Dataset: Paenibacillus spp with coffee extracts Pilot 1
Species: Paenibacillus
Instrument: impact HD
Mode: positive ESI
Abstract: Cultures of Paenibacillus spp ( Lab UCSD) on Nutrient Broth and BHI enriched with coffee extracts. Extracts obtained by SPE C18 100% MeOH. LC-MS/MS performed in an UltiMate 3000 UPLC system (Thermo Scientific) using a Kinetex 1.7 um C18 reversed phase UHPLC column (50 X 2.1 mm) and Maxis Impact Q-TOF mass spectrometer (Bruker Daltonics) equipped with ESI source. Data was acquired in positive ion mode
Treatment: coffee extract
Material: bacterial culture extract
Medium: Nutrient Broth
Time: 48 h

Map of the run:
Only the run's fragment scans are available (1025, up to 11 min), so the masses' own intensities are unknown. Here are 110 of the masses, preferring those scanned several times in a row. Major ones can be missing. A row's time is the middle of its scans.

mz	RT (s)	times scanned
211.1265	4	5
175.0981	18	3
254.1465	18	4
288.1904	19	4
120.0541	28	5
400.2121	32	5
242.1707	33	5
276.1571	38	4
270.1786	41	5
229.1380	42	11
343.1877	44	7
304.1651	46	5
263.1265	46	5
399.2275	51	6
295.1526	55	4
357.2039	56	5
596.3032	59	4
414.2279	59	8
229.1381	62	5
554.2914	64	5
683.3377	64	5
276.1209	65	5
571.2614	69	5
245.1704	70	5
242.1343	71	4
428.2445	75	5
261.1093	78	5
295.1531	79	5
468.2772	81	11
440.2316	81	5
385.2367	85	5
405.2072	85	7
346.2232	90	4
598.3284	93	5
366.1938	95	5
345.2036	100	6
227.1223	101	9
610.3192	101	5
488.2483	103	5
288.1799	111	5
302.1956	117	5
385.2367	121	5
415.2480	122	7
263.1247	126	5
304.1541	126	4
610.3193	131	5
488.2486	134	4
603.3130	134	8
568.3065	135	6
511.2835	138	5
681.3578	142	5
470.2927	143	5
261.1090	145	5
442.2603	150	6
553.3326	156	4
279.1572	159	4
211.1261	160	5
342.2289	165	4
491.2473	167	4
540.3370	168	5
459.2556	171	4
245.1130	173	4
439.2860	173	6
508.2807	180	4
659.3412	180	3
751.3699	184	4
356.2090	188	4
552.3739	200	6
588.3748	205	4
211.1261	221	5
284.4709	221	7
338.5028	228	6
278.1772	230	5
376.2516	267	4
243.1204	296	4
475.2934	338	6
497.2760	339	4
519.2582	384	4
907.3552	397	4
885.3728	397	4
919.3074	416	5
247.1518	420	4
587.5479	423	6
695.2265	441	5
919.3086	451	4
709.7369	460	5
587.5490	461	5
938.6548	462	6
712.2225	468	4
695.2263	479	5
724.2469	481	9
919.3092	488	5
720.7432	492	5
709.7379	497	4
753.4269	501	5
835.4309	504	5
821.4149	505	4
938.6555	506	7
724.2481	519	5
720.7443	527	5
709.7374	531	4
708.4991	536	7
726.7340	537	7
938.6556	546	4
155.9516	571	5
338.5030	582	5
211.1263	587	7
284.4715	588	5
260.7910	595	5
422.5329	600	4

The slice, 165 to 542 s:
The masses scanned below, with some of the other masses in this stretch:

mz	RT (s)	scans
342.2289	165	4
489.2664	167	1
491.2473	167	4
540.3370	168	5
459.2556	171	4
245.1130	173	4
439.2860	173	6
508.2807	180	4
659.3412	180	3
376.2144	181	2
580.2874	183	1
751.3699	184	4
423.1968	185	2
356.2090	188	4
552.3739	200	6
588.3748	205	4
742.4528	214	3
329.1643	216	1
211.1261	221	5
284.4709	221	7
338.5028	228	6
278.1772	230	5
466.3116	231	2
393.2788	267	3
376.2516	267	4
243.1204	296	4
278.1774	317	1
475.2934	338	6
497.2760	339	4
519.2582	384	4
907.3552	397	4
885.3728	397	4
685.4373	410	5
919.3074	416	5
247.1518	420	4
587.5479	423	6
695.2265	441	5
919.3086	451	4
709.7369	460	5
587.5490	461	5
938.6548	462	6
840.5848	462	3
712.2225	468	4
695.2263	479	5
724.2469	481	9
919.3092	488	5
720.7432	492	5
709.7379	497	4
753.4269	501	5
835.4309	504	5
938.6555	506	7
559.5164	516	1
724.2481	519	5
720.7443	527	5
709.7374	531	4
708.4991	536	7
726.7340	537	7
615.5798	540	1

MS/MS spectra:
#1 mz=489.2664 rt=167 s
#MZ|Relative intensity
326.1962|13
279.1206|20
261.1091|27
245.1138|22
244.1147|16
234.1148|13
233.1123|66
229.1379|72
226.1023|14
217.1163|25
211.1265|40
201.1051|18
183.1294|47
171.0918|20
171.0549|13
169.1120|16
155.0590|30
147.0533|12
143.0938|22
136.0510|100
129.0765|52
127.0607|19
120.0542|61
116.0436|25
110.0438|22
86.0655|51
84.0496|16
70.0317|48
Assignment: By mass alone: 171.0918 C11H11N2+.

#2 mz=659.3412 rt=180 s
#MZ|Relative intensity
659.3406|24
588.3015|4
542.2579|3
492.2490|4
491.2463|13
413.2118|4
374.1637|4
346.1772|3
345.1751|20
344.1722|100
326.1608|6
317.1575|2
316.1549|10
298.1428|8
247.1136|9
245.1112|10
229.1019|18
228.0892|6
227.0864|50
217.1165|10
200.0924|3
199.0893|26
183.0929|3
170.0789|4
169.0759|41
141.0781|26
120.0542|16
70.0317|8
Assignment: Ion formula probably C32H47N6O9+. The call may need more than this one scan. (p = 0.68).
Candidates for C32H46N6O9 [M+H]+, with the chance of each:
  CC(N)C(=O)N1CCCC1C(=O)NC(Cc1ccccc1)C(=O)N1CCCC1C(=O)NC(CCC(=O)O)C(=O)NC(C(=O)O)C(C)C (in silico) 0.15
  not listed 0.85
Peak assignments:
  169.0759 C11H9N2+
  245.1112 C8H15N5O4+•
  298.1428 C18H20NO3+
  344.1722 C17H22N5O3+
  491.2463 C19H35N6O9+
  659.3406 C32H47N6O9+ precursor

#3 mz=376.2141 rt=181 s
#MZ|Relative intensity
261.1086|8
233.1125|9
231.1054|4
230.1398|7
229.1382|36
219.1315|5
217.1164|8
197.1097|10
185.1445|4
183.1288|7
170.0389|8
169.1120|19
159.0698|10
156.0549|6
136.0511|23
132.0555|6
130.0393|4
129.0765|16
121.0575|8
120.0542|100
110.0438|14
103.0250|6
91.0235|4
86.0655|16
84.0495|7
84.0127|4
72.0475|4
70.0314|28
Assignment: By mass alone: 156.0549 C9H6N3+, 132.0555 C7H6N3+.

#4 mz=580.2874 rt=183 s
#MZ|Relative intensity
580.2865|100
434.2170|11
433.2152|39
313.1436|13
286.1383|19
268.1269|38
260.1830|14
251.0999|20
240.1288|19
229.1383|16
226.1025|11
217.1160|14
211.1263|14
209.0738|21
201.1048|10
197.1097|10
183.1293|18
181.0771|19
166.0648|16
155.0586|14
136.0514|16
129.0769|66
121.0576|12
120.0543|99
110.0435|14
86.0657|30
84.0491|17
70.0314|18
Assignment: No confident match or formula.

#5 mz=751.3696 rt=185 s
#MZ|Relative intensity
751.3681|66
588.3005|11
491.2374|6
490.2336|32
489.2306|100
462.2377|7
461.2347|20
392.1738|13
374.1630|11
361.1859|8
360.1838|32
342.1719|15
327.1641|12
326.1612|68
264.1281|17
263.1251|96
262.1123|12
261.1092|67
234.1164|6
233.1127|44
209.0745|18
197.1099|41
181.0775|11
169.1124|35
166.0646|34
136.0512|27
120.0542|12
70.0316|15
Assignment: Ion formula probably C38H51N6O10+. The call may need more than this one scan. (p = 0.60).
Candidates for C38H50N6O10 [M+H]+, with the chance of each:
  CC(C)C(NC(=O)C1CCCN1C(=O)C(N)Cc1ccc(O)cc1)C(=O)NC(CCC(=O)O)C(=O)N1CCCC1C(=O)NC(Cc1ccccc1)C(=O)O 0.42
  not listed 0.58
Peak assignments:
  166.0646 C12H8N+
  233.1127 C9H17N2O5+
  342.1719 C21H20N5+
  461.2347 C18H33N6O8+
  489.2306 C19H33N6O9+
  588.3005 C29H42N5O8+
  751.3681 C38H51N6O10+ precursor

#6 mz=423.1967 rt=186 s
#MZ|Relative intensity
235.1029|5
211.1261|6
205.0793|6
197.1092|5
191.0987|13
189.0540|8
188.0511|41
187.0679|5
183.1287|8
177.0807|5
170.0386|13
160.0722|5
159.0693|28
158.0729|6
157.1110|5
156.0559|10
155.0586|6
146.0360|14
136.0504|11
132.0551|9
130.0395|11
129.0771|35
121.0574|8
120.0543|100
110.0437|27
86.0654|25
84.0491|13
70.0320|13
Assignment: By mass alone: 132.0551 C7H6N3+, 130.0395 C7H4N3+.

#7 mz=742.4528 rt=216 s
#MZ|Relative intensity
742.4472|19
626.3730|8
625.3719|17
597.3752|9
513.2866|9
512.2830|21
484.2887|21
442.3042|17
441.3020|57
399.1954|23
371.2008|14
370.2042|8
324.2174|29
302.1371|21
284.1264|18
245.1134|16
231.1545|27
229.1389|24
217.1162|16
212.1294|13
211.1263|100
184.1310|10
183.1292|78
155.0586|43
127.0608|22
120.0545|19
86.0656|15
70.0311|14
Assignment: Ion formula probably C38H60N7O8+. The call may need more than this one scan. (p = 0.53).
Candidates for C38H59N7O8 [M+H]+, with the chance of each:
  CCC(C)C(NC(=O)C(NC(=O)C1CCCN1C(=O)C(Cc1ccccc1)NC(=O)C1CCCN1C(=O)CN)C(C)CC)C(=O)NC(C(=O)O)C(C)C 0.11
  CCC(C)C(NC(=O)C1CCCN1C(=O)C(Cc1ccccc1)NC(=O)C1CCCN1C(=O)CN)C(=O)NC(CC(C)C)C(=O)NC(C(=O)O)C(C)C 0.06
  not listed 0.83
Peak assignments:
  127.0608 C4H7N4O+
  284.1264 C13H14N7O+
  371.2008 C26H27O2+
  399.1954 C27H27O3+
  512.2830 C22H38N7O7+
  597.3752 C32H49N6O5+
  742.4472 C38H60N7O8+ precursor

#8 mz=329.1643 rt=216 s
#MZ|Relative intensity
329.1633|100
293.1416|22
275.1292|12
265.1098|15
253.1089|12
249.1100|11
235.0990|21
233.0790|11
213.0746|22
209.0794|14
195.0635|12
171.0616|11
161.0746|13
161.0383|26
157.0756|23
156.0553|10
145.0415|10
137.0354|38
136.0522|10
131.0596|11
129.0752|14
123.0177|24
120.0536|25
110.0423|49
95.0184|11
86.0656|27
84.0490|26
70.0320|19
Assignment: Losses from the precursor: 2 H2O to 293.1416. By mass alone: 157.0756 C10H9N2+, 131.0596 C8H7N2+.

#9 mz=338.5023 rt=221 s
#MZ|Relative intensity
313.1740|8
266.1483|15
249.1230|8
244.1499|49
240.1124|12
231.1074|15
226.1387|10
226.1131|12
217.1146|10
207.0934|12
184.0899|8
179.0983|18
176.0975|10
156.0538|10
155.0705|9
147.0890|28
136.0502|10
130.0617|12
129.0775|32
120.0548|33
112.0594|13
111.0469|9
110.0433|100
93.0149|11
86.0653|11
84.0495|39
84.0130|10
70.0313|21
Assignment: No annotation.

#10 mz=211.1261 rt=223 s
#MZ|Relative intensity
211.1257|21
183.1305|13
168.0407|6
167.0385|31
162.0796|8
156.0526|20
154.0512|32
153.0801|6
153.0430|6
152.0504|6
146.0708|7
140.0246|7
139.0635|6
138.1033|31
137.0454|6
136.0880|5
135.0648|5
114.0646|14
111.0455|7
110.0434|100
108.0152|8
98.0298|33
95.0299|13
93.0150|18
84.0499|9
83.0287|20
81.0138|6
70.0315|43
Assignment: Not annotated.

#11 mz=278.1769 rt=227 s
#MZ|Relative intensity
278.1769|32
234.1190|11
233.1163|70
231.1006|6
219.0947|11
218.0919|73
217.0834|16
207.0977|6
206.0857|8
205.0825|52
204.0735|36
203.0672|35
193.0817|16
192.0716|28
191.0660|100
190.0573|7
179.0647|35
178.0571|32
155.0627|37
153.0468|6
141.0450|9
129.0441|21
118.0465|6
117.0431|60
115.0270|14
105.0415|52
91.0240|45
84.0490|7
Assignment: No confident match or formula.

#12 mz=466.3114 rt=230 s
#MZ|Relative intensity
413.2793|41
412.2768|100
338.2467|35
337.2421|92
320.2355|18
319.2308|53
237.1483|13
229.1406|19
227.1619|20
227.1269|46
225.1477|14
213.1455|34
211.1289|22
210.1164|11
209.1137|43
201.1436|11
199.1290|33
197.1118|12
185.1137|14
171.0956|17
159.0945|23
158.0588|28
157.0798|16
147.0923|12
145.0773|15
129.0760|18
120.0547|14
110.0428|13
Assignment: By mass alone: 147.0923 C9H11N2+.

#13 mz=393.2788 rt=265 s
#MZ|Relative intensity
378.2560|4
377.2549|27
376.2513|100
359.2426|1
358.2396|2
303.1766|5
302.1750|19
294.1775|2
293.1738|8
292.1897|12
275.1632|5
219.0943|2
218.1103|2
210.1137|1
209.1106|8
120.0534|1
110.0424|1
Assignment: Losses from the precursor: NH3 to 376.2513. Candidate ion formulas, none certain: C19H41N2O4S+ 0.41.

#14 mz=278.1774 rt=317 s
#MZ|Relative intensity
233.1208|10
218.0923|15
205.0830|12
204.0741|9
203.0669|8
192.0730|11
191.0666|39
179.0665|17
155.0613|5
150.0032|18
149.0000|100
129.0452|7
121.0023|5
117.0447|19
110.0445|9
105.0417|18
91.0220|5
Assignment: Unassigned.

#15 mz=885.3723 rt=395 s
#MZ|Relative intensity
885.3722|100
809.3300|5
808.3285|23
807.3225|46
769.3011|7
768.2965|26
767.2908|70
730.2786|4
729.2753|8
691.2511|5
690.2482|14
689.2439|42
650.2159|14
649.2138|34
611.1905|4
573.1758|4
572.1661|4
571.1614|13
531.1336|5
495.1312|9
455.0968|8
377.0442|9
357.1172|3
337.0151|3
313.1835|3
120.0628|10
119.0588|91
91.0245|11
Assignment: Ion formula probably C42H61O20+. This ion alone may not settle the call.

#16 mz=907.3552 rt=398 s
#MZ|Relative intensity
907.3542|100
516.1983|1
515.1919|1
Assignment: Ion formula probably C42H60NaO20+. This scan alone may not settle the call. (p = 0.68).
Peak assignments:
  515.1919 C27H31O10+
  907.3542 C42H60NaO20+ precursor

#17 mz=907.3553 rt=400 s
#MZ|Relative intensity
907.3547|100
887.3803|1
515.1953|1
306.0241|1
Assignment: Ion formula probably C42H60NaO20+. This scan alone may not settle the call.

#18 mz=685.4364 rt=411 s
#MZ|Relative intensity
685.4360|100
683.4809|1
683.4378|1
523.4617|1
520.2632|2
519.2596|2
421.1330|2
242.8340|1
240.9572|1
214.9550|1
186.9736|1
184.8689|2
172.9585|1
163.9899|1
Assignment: Ion formula probably C42H63NaO4P+. This ion alone may not settle the call.

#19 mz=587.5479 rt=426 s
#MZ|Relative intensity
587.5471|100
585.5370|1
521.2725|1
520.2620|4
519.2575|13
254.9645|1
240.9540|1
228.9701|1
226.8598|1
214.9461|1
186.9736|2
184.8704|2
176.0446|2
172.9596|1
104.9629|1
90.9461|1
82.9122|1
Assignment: Likely inorganic or metal-containing ion. This scan alone may not settle the call. (p = 0.78)

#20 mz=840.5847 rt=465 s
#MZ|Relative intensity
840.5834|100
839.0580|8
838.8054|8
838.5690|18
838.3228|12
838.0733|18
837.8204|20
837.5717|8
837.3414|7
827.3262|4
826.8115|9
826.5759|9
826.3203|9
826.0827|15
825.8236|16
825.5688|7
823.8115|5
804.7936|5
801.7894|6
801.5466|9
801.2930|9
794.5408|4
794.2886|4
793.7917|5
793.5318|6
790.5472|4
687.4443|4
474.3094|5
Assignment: Losses from the precursor: C2H6O to 794.5408.

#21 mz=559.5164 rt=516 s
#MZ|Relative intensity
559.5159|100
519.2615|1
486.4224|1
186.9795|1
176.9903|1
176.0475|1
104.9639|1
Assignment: Likely inorganic or metal-containing ion. This scan alone may not settle the call. (p = 0.77)

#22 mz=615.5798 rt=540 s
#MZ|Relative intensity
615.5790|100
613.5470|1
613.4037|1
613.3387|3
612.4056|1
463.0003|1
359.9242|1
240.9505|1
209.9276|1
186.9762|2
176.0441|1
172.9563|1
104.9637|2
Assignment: Likely inorganic or metal-containing ion. This scan alone may not settle the call. (p = 0.78)

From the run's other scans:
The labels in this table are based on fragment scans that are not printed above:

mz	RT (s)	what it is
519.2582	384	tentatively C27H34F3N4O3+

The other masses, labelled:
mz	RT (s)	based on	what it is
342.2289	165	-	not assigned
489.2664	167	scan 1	not assigned
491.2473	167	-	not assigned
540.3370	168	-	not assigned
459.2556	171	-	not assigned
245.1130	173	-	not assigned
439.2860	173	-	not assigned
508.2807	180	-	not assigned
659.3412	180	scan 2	tentatively C32H47N6O9+
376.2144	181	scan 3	not assigned
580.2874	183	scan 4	not assigned
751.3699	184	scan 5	tentatively C38H51N6O10+
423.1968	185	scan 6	not assigned
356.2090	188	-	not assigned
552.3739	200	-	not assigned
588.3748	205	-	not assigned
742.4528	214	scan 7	tentatively C38H60N7O8+
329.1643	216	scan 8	not assigned
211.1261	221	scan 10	not assigned
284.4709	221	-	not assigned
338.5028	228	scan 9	not assigned
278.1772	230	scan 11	not assigned
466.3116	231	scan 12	not assigned
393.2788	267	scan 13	not assigned
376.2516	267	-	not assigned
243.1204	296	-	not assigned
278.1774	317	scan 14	not assigned
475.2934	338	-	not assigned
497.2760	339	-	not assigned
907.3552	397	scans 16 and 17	tentatively C42H60NaO20+
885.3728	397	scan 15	tentatively C42H61O20+
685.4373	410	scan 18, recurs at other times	tentatively C42H63NaO4P+ (perhaps background, or a peak's tail)
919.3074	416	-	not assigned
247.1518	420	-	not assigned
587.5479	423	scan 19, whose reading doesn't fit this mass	not assigned
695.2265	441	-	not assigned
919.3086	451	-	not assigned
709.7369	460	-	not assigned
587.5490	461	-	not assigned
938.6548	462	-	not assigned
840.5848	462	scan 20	not assigned
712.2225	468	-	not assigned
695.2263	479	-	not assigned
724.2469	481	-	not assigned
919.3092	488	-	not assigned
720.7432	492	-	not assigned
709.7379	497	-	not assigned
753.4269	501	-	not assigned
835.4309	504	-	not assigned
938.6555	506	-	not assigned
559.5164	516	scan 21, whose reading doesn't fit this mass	not assigned
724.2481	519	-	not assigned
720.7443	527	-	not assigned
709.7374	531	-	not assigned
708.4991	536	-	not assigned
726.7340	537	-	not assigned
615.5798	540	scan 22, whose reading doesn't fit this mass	not assigned